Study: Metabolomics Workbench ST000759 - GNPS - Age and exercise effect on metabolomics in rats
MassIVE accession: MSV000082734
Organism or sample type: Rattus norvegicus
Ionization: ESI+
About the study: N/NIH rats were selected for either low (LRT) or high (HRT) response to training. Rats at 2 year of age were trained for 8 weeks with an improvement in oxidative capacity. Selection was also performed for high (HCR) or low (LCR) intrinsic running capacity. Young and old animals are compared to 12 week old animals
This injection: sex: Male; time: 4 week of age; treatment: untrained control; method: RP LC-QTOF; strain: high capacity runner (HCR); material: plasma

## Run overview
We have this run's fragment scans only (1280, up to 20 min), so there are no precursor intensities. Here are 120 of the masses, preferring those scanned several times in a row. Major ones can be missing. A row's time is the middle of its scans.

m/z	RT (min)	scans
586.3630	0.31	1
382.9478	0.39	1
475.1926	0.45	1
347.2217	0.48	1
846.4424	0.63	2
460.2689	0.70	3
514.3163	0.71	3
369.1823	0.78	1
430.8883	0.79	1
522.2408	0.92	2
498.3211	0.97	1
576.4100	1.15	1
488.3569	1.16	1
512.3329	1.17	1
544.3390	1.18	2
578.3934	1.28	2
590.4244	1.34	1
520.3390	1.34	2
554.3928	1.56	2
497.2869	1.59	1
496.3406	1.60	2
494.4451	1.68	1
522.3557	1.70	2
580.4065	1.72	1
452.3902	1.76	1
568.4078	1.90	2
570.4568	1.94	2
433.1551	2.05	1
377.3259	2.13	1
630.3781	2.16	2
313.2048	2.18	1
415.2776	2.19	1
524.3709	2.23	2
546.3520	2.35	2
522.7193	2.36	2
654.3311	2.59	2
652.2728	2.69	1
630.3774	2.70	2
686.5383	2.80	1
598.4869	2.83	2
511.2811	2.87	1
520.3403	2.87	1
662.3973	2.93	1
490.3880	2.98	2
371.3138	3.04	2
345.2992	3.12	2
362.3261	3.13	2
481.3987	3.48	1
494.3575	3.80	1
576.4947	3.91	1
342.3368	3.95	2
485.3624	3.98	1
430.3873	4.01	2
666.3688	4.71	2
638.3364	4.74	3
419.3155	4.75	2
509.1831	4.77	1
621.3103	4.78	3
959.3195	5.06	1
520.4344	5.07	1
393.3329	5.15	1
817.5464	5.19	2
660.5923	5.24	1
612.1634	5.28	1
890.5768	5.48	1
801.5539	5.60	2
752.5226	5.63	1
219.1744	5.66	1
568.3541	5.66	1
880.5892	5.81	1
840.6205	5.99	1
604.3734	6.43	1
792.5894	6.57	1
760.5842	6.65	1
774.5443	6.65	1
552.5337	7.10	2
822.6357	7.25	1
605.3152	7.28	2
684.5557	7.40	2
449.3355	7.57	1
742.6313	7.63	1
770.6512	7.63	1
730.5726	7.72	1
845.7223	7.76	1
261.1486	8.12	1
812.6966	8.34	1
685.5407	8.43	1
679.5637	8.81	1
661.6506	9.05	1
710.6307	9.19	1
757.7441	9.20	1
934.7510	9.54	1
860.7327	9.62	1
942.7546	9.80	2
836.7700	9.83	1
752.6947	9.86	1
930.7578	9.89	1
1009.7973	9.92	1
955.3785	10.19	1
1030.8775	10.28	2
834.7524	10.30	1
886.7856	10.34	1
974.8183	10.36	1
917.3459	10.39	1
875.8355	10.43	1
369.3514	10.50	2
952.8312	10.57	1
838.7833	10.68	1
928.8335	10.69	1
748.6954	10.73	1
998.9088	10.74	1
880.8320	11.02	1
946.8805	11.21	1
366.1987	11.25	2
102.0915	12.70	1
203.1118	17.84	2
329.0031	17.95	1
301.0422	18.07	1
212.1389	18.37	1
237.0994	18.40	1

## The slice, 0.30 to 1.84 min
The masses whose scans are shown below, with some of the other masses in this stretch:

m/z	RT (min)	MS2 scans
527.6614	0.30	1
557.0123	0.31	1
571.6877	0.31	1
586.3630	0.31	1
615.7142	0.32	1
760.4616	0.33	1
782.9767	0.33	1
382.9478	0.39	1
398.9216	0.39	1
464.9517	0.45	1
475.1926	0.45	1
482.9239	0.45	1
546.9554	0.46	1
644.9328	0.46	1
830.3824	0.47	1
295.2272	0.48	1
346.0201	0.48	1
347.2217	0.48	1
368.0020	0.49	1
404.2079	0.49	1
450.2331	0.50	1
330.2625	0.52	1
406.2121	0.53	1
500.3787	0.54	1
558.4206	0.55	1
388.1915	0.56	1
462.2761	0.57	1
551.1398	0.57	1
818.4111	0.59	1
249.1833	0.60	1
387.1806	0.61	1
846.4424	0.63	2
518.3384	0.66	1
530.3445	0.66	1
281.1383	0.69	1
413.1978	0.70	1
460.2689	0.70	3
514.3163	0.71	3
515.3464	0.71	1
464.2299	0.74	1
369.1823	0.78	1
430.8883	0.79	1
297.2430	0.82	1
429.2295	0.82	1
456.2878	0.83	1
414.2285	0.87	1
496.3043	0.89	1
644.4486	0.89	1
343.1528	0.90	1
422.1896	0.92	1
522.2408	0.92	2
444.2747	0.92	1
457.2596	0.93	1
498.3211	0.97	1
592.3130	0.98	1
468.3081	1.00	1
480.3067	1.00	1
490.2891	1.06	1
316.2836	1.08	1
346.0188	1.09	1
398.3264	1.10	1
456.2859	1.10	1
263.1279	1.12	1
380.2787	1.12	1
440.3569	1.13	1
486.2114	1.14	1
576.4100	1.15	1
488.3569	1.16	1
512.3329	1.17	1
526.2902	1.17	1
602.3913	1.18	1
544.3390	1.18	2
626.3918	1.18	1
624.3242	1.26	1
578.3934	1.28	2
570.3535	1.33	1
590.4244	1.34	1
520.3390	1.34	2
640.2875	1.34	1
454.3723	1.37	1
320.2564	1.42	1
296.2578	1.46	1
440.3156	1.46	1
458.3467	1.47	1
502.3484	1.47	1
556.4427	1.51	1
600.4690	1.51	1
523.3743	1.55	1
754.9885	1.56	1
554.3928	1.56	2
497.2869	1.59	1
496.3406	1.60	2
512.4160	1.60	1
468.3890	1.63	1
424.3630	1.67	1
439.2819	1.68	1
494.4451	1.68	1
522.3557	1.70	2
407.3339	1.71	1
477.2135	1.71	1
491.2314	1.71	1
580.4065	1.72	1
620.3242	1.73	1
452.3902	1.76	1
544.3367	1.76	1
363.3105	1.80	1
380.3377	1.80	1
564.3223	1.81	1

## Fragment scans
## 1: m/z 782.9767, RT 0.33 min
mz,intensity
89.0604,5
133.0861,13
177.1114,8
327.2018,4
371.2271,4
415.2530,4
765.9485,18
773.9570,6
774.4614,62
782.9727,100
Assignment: Precursor loses NH3 to 765.9485. Fragments with one fitting formula: 89.0604 C4H9O2+.

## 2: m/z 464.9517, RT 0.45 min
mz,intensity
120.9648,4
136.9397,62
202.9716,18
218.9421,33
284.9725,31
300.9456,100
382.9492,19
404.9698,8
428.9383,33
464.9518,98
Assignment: Likely inorganic or metal-containing ion. (p = 0.80)

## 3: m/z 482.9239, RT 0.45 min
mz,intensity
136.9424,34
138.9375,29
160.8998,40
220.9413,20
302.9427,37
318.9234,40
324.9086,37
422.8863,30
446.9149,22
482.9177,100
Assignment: Likely inorganic or metal-containing ion. A better scan would help confirm this. (p = 0.74)

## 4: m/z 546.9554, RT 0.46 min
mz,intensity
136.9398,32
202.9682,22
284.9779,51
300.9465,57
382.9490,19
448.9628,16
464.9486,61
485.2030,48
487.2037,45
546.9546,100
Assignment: Likely inorganic or metal-containing ion. A better scan would help confirm this. (p = 0.77)

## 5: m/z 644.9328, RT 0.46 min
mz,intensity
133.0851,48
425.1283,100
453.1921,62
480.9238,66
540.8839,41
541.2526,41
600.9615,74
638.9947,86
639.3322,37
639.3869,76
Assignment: Likely inorganic or metal-containing ion. A better scan would help confirm this. (p = 0.78)

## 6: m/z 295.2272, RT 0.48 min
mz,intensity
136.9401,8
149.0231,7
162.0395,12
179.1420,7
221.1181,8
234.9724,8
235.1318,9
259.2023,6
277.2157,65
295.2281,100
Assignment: C18H31O3+; most likely C18H30O3 as [M+H]+. No structure assigned. (p = 0.81).
Peak formulas, by exact mass: m/z 179.1420 C12H19O+; m/z 277.2157 C18H29O2+ loss of H2O; m/z 295.2281 C18H31O3+ precursor

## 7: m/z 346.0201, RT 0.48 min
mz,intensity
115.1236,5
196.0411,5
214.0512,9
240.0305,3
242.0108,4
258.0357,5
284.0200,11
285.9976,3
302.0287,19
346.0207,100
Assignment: Likely metal adduct ion. (p = 0.65)

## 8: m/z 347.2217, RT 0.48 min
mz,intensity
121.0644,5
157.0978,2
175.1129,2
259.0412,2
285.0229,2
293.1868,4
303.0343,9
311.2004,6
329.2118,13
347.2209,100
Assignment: The ion is C21H31O4+. A better scan would help confirm this.

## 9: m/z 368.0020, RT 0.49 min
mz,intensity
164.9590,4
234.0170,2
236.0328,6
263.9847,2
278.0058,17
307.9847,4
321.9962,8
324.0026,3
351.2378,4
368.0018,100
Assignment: Precursor loses CH2O2 to 321.9962. Tentative formulas, best first: C9H10N3O11S+ 0.39.

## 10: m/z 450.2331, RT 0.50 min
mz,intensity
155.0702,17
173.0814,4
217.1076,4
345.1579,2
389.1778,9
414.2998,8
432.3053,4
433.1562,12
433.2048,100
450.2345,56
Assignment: [M+NH4]+ of C20H32O10, probably 1,4,7,14,17,20-hexaoxacyclohexacosane-8,13,21,26-tetrone, O=C1CCCCC(=O)OCCOCCOC(=O)CCCCC(=O)OCCOCCO1. (p = 0.73).
Peak formulas, by exact mass: m/z 155.0702 C8H11O3+; m/z 217.1076 C10H17O5+; m/z 433.2048 C20H33O10+ loss of NH3; m/z 450.2345 C20H36NO10+ precursor
Chance of each structure for C20H32O10 [M+NH4]+: 1,4,7,14,17,20-hexaoxacyclohexacosane-8,13,21,26-tetrone, O=C1CCCCC(=O)OCCOCCOC(=O)CCCCC(=O)OCCOCCO1 (0.73); something else (0.27)

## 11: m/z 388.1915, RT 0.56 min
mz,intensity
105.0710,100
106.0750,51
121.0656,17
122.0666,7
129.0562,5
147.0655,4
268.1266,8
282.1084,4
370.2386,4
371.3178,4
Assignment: Fragments with one fitting formula: 121.0656 C8H9O+, 105.0710 C8H9+.

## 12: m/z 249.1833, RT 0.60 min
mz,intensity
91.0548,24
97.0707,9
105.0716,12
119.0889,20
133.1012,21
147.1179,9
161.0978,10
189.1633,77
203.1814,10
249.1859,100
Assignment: Ion formula probably C16H25O2+. The call may need more than this one scan. (p = 0.55).
Peak formulas, by exact mass: m/z 91.0548 C7H7+; m/z 133.1012 C10H13+; m/z 147.1179 C11H15+; m/z 189.1633 C14H21+ loss of C2H4O2; m/z 249.1859 C16H25O2+ precursor

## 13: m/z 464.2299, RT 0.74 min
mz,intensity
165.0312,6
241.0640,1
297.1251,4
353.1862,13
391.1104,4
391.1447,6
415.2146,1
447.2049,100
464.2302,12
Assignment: Precursor loses NH3 to 447.2049. Tentative formulas, best first: C24H35ClN3O4+ 0.13.

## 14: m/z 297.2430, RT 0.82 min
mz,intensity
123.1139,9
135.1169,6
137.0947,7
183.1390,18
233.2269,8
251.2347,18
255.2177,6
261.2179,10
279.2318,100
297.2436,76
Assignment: The ion is C18H33O3+. (p = 1.00).
Peak formulas, by exact mass: m/z 135.1169 C10H15+; m/z 183.1390 C11H19O2+; m/z 233.2269 C17H29+ loss of CH2O2 + H2O; m/z 279.2318 C18H31O2+ loss of H2O; m/z 297.2436 C18H33O3+ precursor

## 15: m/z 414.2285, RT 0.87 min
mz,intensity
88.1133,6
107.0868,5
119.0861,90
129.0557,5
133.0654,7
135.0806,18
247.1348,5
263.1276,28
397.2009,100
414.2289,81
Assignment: The ion is C24H32NO5+. (p = 0.99).
Peak formulas, by exact mass: m/z 119.0861 C9H11+; m/z 129.0557 C6H9O3+; m/z 133.0654 C9H9O+; m/z 135.0806 C9H11O+; m/z 263.1276 C15H19O4+; m/z 397.2009 C24H29O5+ loss of NH3; m/z 414.2289 C24H32NO5+ precursor

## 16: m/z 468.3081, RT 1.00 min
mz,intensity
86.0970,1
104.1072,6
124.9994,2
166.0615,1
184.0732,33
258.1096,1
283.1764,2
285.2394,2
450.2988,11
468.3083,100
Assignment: [M+H]+ of LPC 14:0, C22H46NO7P (rule-based lipid annotation).
Peak formulas, by exact mass: m/z 86.0970 C5H12N+; m/z 104.1072 C5H14NO+; m/z 124.9994 C2H6O4P+; m/z 184.0732 C5H15NO4P+; m/z 450.2988 C22H45NO6P+ loss of H2O; m/z 468.3083 C22H47NO7P+ precursor

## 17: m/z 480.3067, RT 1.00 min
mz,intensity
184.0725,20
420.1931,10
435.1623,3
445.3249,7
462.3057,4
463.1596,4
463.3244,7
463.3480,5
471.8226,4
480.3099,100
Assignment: Level 3: LPC 15:1 | C23H46NO7P | [M+H]+.
Peak formulas, by exact mass: m/z 184.0725 C5H15NO4P+; m/z 480.3099 C23H47NO7P+ precursor

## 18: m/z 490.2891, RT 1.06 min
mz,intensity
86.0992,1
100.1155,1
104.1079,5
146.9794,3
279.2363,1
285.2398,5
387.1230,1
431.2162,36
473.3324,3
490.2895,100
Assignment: Elutes with scan 16, and the two masses fit one molecule, C22H46NO7P, as [M+H]+ there and [M+Na]+ here. Lipid LPC 14:0 (C22H46NO7P, [M+Na]+); chains and positions are not fixed. (p = 0.94).
Peak formulas, by exact mass: m/z 104.1079 C5H14NO+; m/z 431.2162 C19H37NaO7P+ loss of C3H9N; m/z 490.2895 C22H46NNaO7P+ precursor

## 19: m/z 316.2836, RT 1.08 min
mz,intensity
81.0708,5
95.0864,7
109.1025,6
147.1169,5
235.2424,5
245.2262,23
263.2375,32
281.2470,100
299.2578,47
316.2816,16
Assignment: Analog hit: Nephromopsic acid | CCCCCCCCCCCCCC1OC(=O)C(C)C1C(=O)O | [M+NH4]+ | delta -27.9949 | -CO. Likely C18H34O3, observed as [M+NH4]+. The scaffold is a hypothesis.
Peak formulas, by exact mass: m/z 81.0708 C6H9+; m/z 95.0864 C7H11+; m/z 147.1169 C11H15+; m/z 235.2424 C17H31+; m/z 245.2262 C18H29+; m/z 263.2375 C18H31O+ loss of 2 H2O + NH3; m/z 281.2470 C18H33O2+ loss of H2O + NH3; m/z 299.2578 C18H35O3+ loss of NH3; m/z 316.2816 C18H38NO3+ precursor

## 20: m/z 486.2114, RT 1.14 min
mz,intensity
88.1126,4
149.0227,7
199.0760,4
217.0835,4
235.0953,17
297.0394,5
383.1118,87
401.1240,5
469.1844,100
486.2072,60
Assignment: Precursor loses NH3 to 469.1844. Tentative formulas, best first: C19H37NO11P+ 0.28; C24H33NNaO8+ 0.10.

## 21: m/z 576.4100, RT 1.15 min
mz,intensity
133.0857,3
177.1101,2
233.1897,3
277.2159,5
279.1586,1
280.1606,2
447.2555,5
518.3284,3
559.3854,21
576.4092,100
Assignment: Tentatively Anapoe-X-114, CC(C)(C)CC(C)(C)c1ccc(OCCOCCOCCOCCOCCOCCOCCOCCO)cc1 (C30H54O9, [M+NH4]+). A better scan would help confirm this. (p = 0.55).
Peak formulas, by exact mass: m/z 133.0857 C6H13O3+; m/z 233.1897 C16H25O+; m/z 277.2159 C18H29O2+; m/z 279.1586 C16H23O4+; m/z 559.3854 C30H55O9+ loss of NH3; m/z 576.4092 C30H58NO9+ precursor
Chance of each structure for C30H54O9 [M+NH4]+: Anapoe-X-114, CC(C)(C)CC(C)(C)c1ccc(OCCOCCOCCOCCOCCOCCOCCOCCO)cc1 (0.55); CCCCCCCCc1ccc(OCCOCCOCCOCCOCCOCCOCCOCCO)cc1 (0.04); something else (0.41)

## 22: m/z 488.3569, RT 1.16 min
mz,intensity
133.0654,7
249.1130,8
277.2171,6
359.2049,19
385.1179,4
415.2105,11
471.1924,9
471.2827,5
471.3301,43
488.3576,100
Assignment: [M+NH4]+ of C26H46O7, probably CC(C)(C)CC(C)(C)c1ccc(OCCOCCOCCOCCOCCOCCO)cc1. A better scan would help confirm this. (p = 0.72).
Peak formulas, by exact mass: m/z 133.0654 C9H9O+; m/z 249.1130 C14H17O4+; m/z 359.2049 C18H31O7+; m/z 471.3301 C26H47O7+ loss of NH3; m/z 488.3576 C26H50NO7+ precursor
Chance of each structure for C26H46O7 [M+NH4]+: CC(C)(C)CC(C)(C)c1ccc(OCCOCCOCCOCCOCCOCCO)cc1 (0.72); something else (0.28)

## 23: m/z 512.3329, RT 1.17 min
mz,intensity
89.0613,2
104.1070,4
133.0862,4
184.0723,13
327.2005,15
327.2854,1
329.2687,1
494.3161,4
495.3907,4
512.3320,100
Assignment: Ion formula probably C24H51NO8P+.

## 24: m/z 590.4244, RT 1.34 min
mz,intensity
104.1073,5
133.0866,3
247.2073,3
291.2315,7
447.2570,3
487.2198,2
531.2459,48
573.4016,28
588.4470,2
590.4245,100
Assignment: The ion is C31H60NO9+.

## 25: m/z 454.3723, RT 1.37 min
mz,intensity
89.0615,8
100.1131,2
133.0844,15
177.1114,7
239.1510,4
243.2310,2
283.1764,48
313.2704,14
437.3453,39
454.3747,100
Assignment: [M+NH4]+ of C23H48O7; a weak lead is CCCCCCCCCCCOCCOCCOCCOCCOCCOCCO or something close to it. (p = 0.50). Likely class: Organooxygen compounds.
Peak formulas, by exact mass: m/z 177.1114 C8H17O4+; m/z 283.1764 C12H27O7+; m/z 437.3453 C23H49O7+ loss of NH3; m/z 454.3747 C23H52NO7+ precursor
Chance of each structure for C23H48O7 [M+NH4]+: CCCCCCCCCCCOCCOCCOCCOCCOCCOCCO (0.39); CCCCCCCCCC(C)OCCOCCOCCOCCOCCOCCO (in silico) (0.03); something else (0.58)

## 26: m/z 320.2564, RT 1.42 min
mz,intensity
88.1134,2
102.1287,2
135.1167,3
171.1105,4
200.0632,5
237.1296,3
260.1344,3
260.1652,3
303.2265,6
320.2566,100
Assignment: The ion is C18H35NNaO2+. Another ion of the same compound would help confirm this.

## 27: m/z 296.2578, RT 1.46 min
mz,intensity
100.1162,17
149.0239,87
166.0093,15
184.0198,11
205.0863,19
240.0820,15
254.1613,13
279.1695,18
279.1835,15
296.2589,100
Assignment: Ion formula probably C18H34NO2+. The call may need more than this one scan. Much of the strong signal is not assigned to this ion.

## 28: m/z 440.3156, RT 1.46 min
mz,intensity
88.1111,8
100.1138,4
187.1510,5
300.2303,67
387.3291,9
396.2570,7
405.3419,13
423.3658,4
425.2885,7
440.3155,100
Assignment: Ion formula probably C28H42NO3+. (p = 0.54).
Peak formulas, by exact mass: m/z 88.1111 C5H14N+; m/z 300.2303 C20H30NO+; m/z 440.3155 C28H42NO3+ precursor

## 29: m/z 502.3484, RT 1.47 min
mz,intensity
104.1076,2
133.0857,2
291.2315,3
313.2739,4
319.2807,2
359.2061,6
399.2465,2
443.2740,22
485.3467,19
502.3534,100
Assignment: Precursor loses C3H9N to 443.2740. Fragments with one fitting formula: 104.1076 C5H14NO+.

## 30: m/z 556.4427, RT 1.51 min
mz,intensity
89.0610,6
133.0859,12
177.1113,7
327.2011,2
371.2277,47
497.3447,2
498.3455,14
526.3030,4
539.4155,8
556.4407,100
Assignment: [M+NH4]+ of C28H58O9; a weak lead is Octaethylene glycol monododecyl ether, CCCCCCCCCCCCOCCOCCOCCOCCOCCOCCOCCOCCO or something close to it. (p = 0.57). Likely class: Organooxygen compounds.
Peak formulas, by exact mass: m/z 133.0859 C6H13O3+; m/z 177.1113 C8H17O4+; m/z 327.2011 C14H31O8+; m/z 371.2277 C16H35O9+; m/z 539.4155 C28H59O9+ loss of NH3; m/z 556.4407 C28H62NO9+ precursor

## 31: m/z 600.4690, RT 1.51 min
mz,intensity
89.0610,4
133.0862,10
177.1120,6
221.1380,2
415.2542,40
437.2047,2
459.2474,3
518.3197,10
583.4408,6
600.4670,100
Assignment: [M+NH4]+ of C30H62O10; a weak lead is Polidocanol, CCCCCCCCCCCCOCCOCCOCCOCCOCCOCCOCCOCCOCCO or something close to it. (p = 0.66).
Peak formulas, by exact mass: m/z 133.0862 C6H13O3+; m/z 177.1120 C8H17O4+; m/z 221.1380 C10H21O5+; m/z 415.2542 C18H39O10+; m/z 583.4408 C30H63O10+ loss of NH3; m/z 600.4670 C30H66NO10+ precursor

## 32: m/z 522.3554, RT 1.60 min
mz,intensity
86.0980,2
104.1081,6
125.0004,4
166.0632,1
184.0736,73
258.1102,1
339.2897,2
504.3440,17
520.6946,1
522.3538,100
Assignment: LPC 18:1, C26H52NO7P, [M+H]+; lysophosphatidylcholine by its class-specific fragments. Double-bond position and branching are not determined.
Peak formulas, by exact mass: m/z 104.1081 C5H14NO+; m/z 125.0004 C2H6O4P+; m/z 184.0736 C5H15NO4P+; m/z 504.3440 C26H51NO6P+ loss of H2O; m/z 522.3538 C26H53NO7P+ precursor

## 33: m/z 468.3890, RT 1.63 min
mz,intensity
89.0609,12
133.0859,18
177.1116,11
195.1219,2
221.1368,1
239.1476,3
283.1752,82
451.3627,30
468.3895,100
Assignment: [M+NH4]+ of C24H50O7; a weak lead is Hexaethylene glycol monododecyl ether, CCCCCCCCCCCCOCCOCCOCCOCCOCCOCCO or something close to it. (p = 0.51).
Peak formulas, by exact mass: m/z 283.1752 C12H27O7+; m/z 451.3627 C24H51O7+ loss of NH3; m/z 468.3895 C24H54NO7+ precursor
Chance of each structure for C24H50O7 [M+NH4]+: Hexaethylene glycol monododecyl ether, CCCCCCCCCCCCOCCOCCOCCOCCOCCOCCO (0.27); CCCCCCCCCCC(C)OCCOCCOCCOCCOCCOCCO (in silico) (0.04); CCCCCCCC(CCCC)OCCOCCOCCOCCOCCOCCO (0.03); something else (0.66)

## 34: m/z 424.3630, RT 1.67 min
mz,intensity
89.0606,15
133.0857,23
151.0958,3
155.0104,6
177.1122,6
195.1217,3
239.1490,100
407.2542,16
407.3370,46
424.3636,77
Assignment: [M+NH4]+ of C22H46O6: Laureth-5, CCCCCCCCCCCCOCCOCCOCCOCCOCCO, or an isomer much like it. (p = 0.95).
Peak formulas, by exact mass: m/z 239.1490 C10H23O6+; m/z 407.3370 C22H47O6+ loss of NH3; m/z 424.3636 C22H50NO6+ precursor
Chance of each structure for C22H46O6 [M+NH4]+: Laureth-5, CCCCCCCCCCCCOCCOCCOCCOCCOCCO (0.39); CCCCCCCCCCC(C)OCCOCCOCCOCCOCCO (0.04); something else (0.57)

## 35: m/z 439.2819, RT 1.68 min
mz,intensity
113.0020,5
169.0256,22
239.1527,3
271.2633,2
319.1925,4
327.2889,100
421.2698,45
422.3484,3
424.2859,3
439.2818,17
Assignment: C21H44O7P+; most likely C21H43O7P as [M+H]+. No structure assigned. (p = 0.75).
Peak formulas, by exact mass: m/z 169.0256 C4H10O5P+; m/z 327.2889 C20H39O3+; m/z 421.2698 C21H42O6P+ loss of H2O; m/z 439.2818 C21H44O7P+ precursor
Chance of each structure for C21H43O7P [M+H]+: CCCCCCCCCCCCCCCCC(=O)OCC(O)COP(=O)(O)OC (in silico) (0.17); something else (0.83)

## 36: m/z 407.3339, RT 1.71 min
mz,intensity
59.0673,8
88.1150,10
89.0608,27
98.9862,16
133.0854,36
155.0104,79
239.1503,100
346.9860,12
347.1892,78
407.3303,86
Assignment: Comes out with scan 34, and the two masses fit one molecule, C22H46O6, as [M+NH4]+ there and [M+H]+ here. From this scan alone: Fragments with one fitting formula: 89.0608 C4H9O2+. Often a marker: 89.0608 (polyethylene glycol unit); isomers are possible.

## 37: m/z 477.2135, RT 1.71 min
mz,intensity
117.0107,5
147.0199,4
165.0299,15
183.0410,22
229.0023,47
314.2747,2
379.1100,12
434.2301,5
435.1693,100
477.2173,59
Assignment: Ion formula probably C22H39O7P2+. (p = 0.74).
Peak formulas, by exact mass: m/z 229.0023 C5H11O6P2+; m/z 435.1693 C19H33O7P2+ loss of C3H6; m/z 477.2173 C22H39O7P2+ precursor

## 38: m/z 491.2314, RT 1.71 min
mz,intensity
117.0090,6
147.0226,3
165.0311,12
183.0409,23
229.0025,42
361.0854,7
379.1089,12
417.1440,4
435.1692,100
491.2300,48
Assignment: Ion formula probably C23H41O7P2+. (p = 0.59).
Peak formulas, by exact mass: m/z 165.0311 C5H10O4P+; m/z 229.0025 C5H11O6P2+; m/z 379.1089 C15H25O7P2+; m/z 435.1692 C19H33O7P2+ loss of C4H8; m/z 491.2300 C23H41O7P2+ precursor

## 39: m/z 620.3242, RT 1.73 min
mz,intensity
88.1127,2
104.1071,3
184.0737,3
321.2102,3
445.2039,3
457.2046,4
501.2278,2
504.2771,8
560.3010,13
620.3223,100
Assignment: Precursor loses C2H4O2 to 560.3010. Fragments with one fitting formula: 104.1071 C5H14NO+, 88.1127 C5H14N+. Often a marker: 104.1071 (choline); isomers are possible.

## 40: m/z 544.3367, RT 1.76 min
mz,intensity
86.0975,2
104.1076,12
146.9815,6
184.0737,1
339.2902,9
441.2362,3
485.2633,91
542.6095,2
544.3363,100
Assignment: Appears at about the same time as scan 32, and the two masses fit one molecule, C26H52NO7P, as [M+H]+ there and [M+Na]+ here. A weak lead: LPC 18:1, C26H52NO7P, [M+Na]+. Another ion of the same compound would help confirm this. (p = 0.51).
Peak formulas, by exact mass: m/z 104.1076 C5H14NO+; m/z 146.9815 C2H5NaO4P+; m/z 339.2902 C21H39O3+; m/z 485.2633 C23H43NaO7P+ loss of C3H9N; m/z 544.3363 C26H52NNaO7P+ precursor

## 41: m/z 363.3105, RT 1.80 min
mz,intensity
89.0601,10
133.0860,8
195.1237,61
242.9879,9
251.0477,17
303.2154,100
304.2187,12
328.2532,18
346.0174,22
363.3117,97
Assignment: Ion formula probably C20H43O5+.

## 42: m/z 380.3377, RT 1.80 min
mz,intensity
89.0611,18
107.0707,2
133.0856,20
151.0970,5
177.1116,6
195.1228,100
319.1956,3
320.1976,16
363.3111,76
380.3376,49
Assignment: Likely 3,6,9,12-Tetraoxatetracosan-1-ol, CCCCCCCCCCCCOCCOCCOCCOCCO or a close isomer (C20H42O5, [M+NH4]+). (p = 0.79). Likely class: Organooxygen compounds.
Peak formulas, by exact mass: m/z 151.0970 C6H15O4+; m/z 195.1228 C8H19O5+; m/z 363.3111 C20H43O5+ loss of NH3; m/z 380.3376 C20H46NO5+ precursor

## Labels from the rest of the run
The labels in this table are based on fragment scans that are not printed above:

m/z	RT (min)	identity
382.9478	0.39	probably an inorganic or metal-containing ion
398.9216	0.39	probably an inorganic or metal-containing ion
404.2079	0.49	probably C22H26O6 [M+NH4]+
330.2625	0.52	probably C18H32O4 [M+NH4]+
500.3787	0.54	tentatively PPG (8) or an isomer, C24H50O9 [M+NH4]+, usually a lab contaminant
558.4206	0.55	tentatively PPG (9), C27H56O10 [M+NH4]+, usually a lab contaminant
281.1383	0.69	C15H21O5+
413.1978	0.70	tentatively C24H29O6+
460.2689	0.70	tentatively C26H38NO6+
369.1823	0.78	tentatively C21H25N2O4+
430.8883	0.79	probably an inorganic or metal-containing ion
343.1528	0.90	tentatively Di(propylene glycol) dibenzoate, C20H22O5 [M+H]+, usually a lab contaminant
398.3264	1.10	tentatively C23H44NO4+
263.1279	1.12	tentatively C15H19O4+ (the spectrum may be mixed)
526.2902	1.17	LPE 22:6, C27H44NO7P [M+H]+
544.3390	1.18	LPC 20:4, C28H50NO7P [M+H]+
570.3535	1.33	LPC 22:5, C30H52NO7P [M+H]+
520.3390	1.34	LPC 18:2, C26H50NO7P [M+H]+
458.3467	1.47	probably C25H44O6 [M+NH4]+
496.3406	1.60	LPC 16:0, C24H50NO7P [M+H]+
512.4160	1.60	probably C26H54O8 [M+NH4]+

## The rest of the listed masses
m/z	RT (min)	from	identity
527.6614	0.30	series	probably an ethoxylated polymer, in a series 44.026 Da apart in neutral mass
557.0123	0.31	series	probably an ethoxylated polymer, in a series 44.026 Da apart in neutral mass
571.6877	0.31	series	probably an ethoxylated polymer, in a series 44.026 Da apart in neutral mass
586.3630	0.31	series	probably an ethoxylated polymer, in a series 44.026 Da apart in neutral mass
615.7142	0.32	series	probably an ethoxylated polymer, in a series 44.026 Da apart in neutral mass
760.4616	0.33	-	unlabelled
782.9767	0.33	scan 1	unlabelled
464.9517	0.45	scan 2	probably an inorganic or metal-containing ion
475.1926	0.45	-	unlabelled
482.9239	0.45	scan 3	probably an inorganic or metal-containing ion
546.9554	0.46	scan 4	probably an inorganic or metal-containing ion
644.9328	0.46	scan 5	probably an inorganic or metal-containing ion
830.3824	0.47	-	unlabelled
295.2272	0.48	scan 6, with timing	probably [M+H-H2O]+ of the molecule that gives 330.2625 (C18H32O4)
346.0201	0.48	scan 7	probably a metal adduct ion
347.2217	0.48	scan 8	probably C21H31O4+
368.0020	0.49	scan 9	unlabelled
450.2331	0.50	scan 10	likely 1,4,7,14,17,20-hexaoxacyclohexacosane-8,13,21,26-tetrone, C20H32O10 [M+NH4]+, usually a lab contaminant
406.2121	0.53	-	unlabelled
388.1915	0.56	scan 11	unlabelled
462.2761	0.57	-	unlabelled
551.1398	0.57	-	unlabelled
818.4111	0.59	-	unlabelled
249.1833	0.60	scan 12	tentatively C16H25O2+
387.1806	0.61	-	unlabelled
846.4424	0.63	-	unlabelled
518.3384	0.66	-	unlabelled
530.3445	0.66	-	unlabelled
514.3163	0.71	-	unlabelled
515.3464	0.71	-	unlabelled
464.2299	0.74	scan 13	unlabelled
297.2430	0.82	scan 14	C18H33O3+
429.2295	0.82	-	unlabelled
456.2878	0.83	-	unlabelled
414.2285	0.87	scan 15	C24H32NO5+
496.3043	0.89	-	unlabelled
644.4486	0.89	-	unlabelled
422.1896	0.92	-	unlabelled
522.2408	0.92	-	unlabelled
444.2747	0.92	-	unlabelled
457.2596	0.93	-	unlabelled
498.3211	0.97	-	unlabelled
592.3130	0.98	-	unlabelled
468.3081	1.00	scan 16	LPC 14:0, C22H46NO7P [M+H]+
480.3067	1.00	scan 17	LPC 15:1, C23H46NO7P [M+H]+
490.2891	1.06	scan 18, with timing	probably [M+Na]+ of the molecule that gives 468.3081 (LPC 14:0)
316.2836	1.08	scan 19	probably C18H34O3 [M+NH4]+
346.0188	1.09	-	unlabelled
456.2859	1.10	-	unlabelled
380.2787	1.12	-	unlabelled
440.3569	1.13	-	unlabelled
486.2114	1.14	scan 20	unlabelled
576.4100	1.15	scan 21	tentatively Anapoe-X-114, C30H54O9 [M+NH4]+, usually a lab contaminant
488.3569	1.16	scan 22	likely CC(C)(C)CC(C)(C)c1ccc(OCCOCCOCCOCCOCCOCCO)cc1, C26H46O7 [M+NH4]+, usually a lab contaminant
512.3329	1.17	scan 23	tentatively C24H51NO8P+
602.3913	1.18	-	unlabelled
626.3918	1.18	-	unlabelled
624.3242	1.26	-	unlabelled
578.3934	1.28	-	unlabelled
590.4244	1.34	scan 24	probably C31H60NO9+
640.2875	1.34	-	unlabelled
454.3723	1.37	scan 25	tentatively CCCCCCCCCCCOCCOCCOCCOCCOCCOCCO or an isomer, C23H48O7 [M+NH4]+, usually a lab contaminant
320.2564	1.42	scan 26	probably C18H35NNaO2+
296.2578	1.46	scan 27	tentatively C18H34NO2+ (the spectrum may be mixed)
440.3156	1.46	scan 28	tentatively C28H42NO3+
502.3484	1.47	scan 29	unlabelled
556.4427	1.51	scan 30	tentatively Octaethylene glycol monododecyl ether or an isomer, C28H58O9 [M+NH4]+, usually a lab contaminant
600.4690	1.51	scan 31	tentatively Polidocanol or an isomer, C30H62O10 [M+NH4]+, usually a lab contaminant
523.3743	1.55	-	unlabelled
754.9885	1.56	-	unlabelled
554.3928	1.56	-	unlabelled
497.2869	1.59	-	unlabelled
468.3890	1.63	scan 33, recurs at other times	tentatively Hexaethylene glycol monododecyl ether or an isomer, C24H50O7 [M+NH4]+, usually a lab contaminant (perhaps background, or a peak's tail)
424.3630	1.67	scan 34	Laureth-5 or an isomer, C22H46O6 [M+NH4]+, usually a lab contaminant
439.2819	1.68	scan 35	probably C21H43O7P [M+H]+
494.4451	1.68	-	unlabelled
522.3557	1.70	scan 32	LPC 18:1, C26H52NO7P [M+H]+
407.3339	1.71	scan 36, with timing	probably [M+H]+ of the molecule that gives 424.3630 (Laureth-5 or an isomer), usually a lab contaminant
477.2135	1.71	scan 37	tentatively C22H39O7P2+
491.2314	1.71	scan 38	tentatively C23H41O7P2+
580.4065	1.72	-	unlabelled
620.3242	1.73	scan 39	unlabelled
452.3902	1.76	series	probably an ethoxylated polymer, in a series 44.026 Da apart in neutral mass
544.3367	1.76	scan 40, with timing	probably [M+Na]+ of the molecule that gives 522.3557 (LPC 18:1)
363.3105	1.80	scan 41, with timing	probably [M+H]+ of the molecule that gives 380.3377 (likely 3,6,9,12-Tetraoxatetracosan-1-ol or an isomer), usually a lab contaminant
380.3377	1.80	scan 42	likely 3,6,9,12-Tetraoxatetracosan-1-ol or an isomer, C20H42O5 [M+NH4]+, usually a lab contaminant
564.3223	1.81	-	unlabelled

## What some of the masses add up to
- At 0.52 min, 2 masses probably come from one molecule, C18H32O4: 330.2625 [M+NH4]+ and 295.2272 [M+H-H2O]+.
- At 1.00 min, 2 masses probably come from one molecule, LPC 14:0 (C22H46NO7P): 468.3081 [M+H]+ and 490.2891 [M+Na]+.
- At 1.67 min, 2 masses probably come from one molecule, Laureth-5 or an isomer (C22H46O6), usually a lab contaminant: 424.3630 [M+NH4]+ and 407.3339 [M+H]+.
- At 1.70 min, 2 masses probably come from one molecule, LPC 18:1 (C26H52NO7P): 522.3557 [M+H]+ and 544.3367 [M+Na]+.
- At 1.80 min, 2 masses probably come from one molecule, likely 3,6,9,12-Tetraoxatetracosan-1-ol or an isomer (C20H42O5), usually a lab contaminant: 380.3377 [M+NH4]+ and 363.3105 [M+H]+.